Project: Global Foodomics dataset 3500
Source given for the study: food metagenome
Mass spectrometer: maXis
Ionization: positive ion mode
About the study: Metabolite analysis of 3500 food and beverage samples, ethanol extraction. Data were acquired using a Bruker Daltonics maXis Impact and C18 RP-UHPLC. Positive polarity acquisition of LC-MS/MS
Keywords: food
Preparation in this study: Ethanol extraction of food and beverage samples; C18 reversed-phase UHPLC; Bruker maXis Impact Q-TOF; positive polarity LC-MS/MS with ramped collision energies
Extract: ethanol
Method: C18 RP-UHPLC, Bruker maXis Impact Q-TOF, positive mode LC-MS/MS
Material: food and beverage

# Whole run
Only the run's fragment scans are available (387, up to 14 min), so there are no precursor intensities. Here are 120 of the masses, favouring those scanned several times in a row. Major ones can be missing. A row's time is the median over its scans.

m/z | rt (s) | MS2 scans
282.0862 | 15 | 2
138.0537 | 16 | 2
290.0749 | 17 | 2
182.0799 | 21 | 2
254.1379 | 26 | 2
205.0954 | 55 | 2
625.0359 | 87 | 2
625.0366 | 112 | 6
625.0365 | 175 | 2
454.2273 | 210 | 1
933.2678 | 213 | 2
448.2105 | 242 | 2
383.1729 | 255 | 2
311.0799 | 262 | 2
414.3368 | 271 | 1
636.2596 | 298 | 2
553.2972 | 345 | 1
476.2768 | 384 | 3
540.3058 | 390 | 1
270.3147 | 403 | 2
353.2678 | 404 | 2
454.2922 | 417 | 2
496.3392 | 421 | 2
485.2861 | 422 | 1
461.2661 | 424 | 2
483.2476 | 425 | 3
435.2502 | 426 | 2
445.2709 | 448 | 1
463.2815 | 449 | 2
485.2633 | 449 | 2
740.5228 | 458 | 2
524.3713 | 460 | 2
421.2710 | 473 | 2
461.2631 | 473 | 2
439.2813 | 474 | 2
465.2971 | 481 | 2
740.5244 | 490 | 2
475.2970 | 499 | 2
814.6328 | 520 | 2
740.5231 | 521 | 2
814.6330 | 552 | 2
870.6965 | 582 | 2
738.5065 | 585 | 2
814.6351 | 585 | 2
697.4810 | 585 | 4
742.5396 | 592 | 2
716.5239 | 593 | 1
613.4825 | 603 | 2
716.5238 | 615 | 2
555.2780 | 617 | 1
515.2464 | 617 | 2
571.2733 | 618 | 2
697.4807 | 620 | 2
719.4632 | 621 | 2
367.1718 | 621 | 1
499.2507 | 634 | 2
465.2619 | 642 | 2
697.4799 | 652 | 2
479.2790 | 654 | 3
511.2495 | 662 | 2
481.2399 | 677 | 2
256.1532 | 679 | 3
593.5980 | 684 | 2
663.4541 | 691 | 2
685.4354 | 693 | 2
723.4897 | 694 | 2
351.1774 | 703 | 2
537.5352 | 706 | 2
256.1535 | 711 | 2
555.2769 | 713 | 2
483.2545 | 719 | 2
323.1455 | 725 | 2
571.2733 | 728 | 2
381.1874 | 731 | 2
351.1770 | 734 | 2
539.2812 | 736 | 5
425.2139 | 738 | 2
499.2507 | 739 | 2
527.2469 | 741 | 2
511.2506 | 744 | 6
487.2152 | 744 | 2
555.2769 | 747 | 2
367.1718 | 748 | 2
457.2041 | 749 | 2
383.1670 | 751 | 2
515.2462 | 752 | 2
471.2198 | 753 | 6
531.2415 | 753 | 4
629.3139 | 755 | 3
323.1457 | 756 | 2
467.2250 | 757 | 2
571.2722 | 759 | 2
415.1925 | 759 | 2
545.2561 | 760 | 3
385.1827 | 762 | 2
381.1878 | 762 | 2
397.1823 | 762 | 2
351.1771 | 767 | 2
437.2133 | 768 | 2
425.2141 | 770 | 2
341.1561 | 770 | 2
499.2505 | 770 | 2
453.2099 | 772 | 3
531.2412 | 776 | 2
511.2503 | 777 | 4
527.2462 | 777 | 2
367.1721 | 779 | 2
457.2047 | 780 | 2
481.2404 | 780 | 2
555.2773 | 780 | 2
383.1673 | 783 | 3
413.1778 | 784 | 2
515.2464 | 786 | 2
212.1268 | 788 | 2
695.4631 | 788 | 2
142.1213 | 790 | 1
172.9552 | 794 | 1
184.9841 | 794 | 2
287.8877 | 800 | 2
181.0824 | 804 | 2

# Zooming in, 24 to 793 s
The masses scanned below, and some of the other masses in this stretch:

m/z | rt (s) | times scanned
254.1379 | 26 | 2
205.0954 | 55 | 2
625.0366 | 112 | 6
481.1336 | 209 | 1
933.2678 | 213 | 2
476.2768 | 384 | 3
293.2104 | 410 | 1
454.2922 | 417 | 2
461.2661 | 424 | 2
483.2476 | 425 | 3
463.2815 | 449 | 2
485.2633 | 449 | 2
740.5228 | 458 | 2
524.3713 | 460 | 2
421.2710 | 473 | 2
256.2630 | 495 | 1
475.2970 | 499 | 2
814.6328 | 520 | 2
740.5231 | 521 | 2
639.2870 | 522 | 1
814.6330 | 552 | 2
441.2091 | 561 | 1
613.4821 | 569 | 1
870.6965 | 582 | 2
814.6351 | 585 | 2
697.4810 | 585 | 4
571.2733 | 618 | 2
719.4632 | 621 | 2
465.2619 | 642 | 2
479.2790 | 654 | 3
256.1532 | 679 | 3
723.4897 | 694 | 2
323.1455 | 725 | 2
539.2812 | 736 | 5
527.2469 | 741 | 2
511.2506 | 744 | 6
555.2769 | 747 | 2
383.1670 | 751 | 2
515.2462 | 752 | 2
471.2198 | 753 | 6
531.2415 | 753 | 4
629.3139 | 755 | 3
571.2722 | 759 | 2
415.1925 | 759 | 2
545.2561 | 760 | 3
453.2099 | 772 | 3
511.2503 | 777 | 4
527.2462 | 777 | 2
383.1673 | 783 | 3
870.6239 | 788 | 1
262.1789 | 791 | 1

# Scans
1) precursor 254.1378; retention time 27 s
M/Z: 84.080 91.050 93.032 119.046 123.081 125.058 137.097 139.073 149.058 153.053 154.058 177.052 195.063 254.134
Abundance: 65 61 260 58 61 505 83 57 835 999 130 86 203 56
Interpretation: The ion is C13H20NO4+.
Peak assignments: 254.134 = precursor; 195.063 = C10H11O4+ (C3H9N lost); 153.053 = C8H9O3+; 149.058 = C9H9O2+; 139.073 = C8H11O2+; 125.058 = C7H9O2+; 93.032 = C6H5O+; 84.080 = C5H10N+

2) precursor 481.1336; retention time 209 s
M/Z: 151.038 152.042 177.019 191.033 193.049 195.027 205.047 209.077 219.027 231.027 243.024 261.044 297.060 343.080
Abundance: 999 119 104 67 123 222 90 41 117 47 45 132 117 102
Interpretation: Likely formula C22H24O12 ([M+H]+, ion C22H25O12+).
Peak assignments: 343.080 = C18H15O7+; 261.044 = C6H13O11+; 231.027 = C12H7O5+; 219.027 = C11H7O5+; 205.047 = C11H9O4+; 195.027 = C9H7O5+; 193.049 = C10H9O4+; 191.033 = C10H7O4+; 151.038 = C8H7O3+

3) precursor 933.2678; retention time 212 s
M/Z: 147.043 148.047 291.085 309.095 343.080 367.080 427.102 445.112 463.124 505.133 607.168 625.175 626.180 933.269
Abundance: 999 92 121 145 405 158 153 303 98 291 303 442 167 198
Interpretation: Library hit: C(O)C1OC(c2c(O)cc3oc(-c4ccc(O)c(OC)c4)cc(=O)c3c2O)C(OC(=O)C=Cc2ccc(O)cc2)C(OC2OC(CO)C(O)C(O)C2OC2OC(CO)C(O)C(O)C2O)C1O; C43H48O23; [M+H]+. Stereochemistry is not determined.
Peak assignments: 625.175 = C21H37O21+; 607.168 = C21H35O20+; 505.133 = C17H29O17+; 463.124 = C15H27O16+; 445.112 = C15H25O15+; 427.102 = C15H23O14+; 309.095 = C15H17O7+; 147.043 = C9H7O2+

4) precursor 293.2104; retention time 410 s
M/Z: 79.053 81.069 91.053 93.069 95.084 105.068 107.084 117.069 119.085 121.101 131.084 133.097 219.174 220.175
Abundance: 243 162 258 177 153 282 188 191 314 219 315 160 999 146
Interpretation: The ion is C18H29O3+.
Peak assignments: 131.084 = C10H11+; 119.085 = C9H11+; 117.069 = C9H9+; 107.084 = C8H11+; 95.084 = C7H11+; 93.069 = C7H9+; 91.053 = C7H7+; 81.069 = C6H9+; 79.053 = C6H7+

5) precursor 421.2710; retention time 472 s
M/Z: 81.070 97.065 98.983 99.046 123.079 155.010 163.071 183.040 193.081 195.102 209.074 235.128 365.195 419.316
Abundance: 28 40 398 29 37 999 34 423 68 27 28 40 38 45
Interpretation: The ion is C21H42O6P+. Another ion of the same compound would help confirm this.
Peak assignments: 183.040 = C5H12O5P+; 155.010 = C3H8O5P+; 98.983 = H4O4P+

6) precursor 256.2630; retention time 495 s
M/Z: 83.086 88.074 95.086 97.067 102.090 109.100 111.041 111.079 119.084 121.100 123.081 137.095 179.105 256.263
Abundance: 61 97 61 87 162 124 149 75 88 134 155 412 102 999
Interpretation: The ion is C16H34NO+. A better scan would help confirm this.

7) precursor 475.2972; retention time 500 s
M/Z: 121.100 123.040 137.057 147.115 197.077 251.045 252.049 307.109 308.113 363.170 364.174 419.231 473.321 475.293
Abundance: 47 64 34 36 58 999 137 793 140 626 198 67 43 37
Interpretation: Likely formula C28H43O4P ([M+H]+, ion C28H44O4P+). Likely class: Organic phosphoric acids and derivatives.
Peak assignments: 475.293 = precursor; 419.231 = C24H36O4P+ (C4H8 lost); 363.170 = C20H28O4P+; 251.045 = C12H12O4P+; 121.100 = C9H13+

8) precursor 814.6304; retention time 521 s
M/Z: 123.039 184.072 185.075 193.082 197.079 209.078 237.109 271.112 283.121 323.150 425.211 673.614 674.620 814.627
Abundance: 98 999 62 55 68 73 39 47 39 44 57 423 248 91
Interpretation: Tentative composition C46H89NO8P+. Likely class: Glycerophospholipids.
Peak assignments: 814.627 = precursor; 184.072 = C5H15NO4P+

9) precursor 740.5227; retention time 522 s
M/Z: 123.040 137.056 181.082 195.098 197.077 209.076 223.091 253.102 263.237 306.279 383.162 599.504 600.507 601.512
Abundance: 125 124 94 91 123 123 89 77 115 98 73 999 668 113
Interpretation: The ion is C41H75NO8P+.

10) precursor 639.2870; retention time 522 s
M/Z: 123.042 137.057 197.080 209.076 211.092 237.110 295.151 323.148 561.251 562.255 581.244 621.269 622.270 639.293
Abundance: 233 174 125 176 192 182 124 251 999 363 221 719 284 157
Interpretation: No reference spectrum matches. No formula scored well. Mass differences fit H2O to 621.269.

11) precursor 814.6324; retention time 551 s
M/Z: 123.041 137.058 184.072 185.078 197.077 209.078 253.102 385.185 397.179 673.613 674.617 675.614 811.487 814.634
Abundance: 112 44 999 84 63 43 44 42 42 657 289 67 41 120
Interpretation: Tentative composition C46H89NO8P+. Likely class: Glycerophospholipids.
Peak assignments: 184.072 = C5H15NO4P+

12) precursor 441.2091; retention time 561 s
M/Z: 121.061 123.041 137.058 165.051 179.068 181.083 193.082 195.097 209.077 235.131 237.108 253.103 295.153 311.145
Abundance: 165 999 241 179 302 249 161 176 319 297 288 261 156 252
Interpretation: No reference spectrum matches. Tentative formulas, best first: C20H34NaO9+, score 0.23.

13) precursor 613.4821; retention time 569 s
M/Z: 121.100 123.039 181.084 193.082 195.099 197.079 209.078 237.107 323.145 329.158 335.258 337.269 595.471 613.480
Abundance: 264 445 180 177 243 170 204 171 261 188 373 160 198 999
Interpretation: Tentative composition C39H65O5+.
Peak assignments: 613.480 = precursor; 337.269 = C21H37O3+; 121.100 = C9H13+

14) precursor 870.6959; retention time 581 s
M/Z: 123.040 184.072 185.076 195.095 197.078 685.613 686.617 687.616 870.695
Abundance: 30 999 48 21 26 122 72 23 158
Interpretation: PC 42:2, C50H96NO8P, [M+H]+; phosphatidylcholine by its class-specific fragments.
Peak assignments: 870.695 = precursor; 184.072 = C5H15NO4P+

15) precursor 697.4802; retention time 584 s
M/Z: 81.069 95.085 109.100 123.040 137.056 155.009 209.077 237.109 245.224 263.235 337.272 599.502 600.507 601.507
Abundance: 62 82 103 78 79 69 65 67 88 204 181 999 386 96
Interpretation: The ion is C39H70O8P+.

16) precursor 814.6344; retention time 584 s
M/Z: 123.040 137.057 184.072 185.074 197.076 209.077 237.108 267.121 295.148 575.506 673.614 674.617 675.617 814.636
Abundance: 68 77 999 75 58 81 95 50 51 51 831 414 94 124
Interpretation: Tentative composition C46H89NO8P+. Likely class: Glycerophospholipids.
Peak assignments: 184.072 = C5H15NO4P+

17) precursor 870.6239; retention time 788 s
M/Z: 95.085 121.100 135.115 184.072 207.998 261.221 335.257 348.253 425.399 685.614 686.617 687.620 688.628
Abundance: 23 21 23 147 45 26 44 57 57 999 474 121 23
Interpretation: Likely formula C48H88NO10P ([M+H]+, ion C48H89NO10P+). Likely class: Glycerophospholipids.
Peak assignments: 207.998 = C5H7NO6P+; 184.072 = C5H15NO4P+

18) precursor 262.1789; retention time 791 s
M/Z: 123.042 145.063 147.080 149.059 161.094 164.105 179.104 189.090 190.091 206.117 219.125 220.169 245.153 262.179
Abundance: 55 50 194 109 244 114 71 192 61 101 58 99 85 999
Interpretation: The ion is C16H24NO2+.
Peak assignments: 262.179 = precursor; 189.090 = C12H13O2+ (C4H11N lost); 179.104 = C11H15O2+ (C5H9N lost); 164.105 = C10H14NO+ (C6H10O lost); 161.094 = C11H13O+; 149.059 = C9H9O2+; 147.080 = C10H11O+; 145.063 = C10H9O+

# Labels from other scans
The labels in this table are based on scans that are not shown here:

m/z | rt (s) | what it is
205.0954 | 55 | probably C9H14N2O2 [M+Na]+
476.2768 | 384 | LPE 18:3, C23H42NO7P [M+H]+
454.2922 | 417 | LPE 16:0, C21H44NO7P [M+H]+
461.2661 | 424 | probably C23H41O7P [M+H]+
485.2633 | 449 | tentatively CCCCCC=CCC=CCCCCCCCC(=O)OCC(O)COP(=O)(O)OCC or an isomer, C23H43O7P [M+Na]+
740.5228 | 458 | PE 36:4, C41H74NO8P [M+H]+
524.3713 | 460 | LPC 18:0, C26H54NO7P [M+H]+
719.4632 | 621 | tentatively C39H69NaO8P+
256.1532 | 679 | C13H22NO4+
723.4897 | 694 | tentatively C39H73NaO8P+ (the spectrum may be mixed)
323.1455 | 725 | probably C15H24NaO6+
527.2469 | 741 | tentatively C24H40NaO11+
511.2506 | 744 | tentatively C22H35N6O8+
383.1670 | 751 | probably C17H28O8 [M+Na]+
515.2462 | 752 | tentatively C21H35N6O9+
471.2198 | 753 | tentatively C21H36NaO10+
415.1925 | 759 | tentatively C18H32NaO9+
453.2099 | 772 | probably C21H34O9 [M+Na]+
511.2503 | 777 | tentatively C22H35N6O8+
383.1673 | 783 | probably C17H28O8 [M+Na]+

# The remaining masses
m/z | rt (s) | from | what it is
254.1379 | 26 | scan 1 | C13H20NO4+
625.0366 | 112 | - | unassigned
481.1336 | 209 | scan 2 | probably C22H24O12 [M+H]+
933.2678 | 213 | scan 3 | putatively COc1cc(-c2cc(=O)c3c(O)c(C4OC(CO)C(O)C(OC5OC(CO)C(O)C(O)C5OC5OC(CO)C(O)C(O)C5O)C4OC(=O)C=Cc4ccc(O)cc4)c(O)cc3o2)ccc1O or an isomer, C43H48O23 [M+H]+
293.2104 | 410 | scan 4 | C18H29O3+
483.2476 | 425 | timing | probably [M+Na]+ of the molecule that gives 461.2661 (C23H41O7P)
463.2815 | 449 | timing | probably [M+H]+ of the molecule that gives 485.2633 (tentatively CCCCCC=CCC=CCCCCCCCC(=O)OCC(O)COP(=O)(O)OCC or an isomer)
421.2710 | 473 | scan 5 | probably C21H42O6P+
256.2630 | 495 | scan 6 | probably C16H34NO+
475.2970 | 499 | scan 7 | probably C28H43O4P [M+H]+
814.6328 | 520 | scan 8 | tentatively C46H89NO8P+
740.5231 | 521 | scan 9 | probably C41H75NO8P+
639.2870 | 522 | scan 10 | unassigned
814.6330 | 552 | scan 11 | tentatively C46H89NO8P+
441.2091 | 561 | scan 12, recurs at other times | unassigned (perhaps background, or a peak's tail)
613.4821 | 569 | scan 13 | tentatively C39H65O5+
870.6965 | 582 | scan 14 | PC 42:2, C50H96NO8P [M+H]+
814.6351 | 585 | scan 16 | tentatively C46H89NO8P+
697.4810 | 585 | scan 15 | probably C39H70O8P+
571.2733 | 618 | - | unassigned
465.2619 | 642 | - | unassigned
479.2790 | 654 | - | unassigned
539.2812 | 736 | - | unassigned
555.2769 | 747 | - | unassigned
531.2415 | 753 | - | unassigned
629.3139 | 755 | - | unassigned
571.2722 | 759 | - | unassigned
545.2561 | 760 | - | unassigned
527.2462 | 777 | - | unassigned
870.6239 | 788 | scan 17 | probably C48H88NO10P [M+H]+
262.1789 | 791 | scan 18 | C16H24NO2+

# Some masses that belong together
- At 424 s, 2 masses probably come from one molecule, C23H41O7P: 461.2661 [M+H]+ and 483.2476 [M+Na]+.
- At 449 s, 2 masses probably come from one molecule, tentatively CCCCCC=CCC=CCCCCCCCC(=O)OCC(O)COP(=O)(O)OCC or an isomer (C23H43O7P): 485.2633 [M+Na]+ and 463.2815 [M+H]+.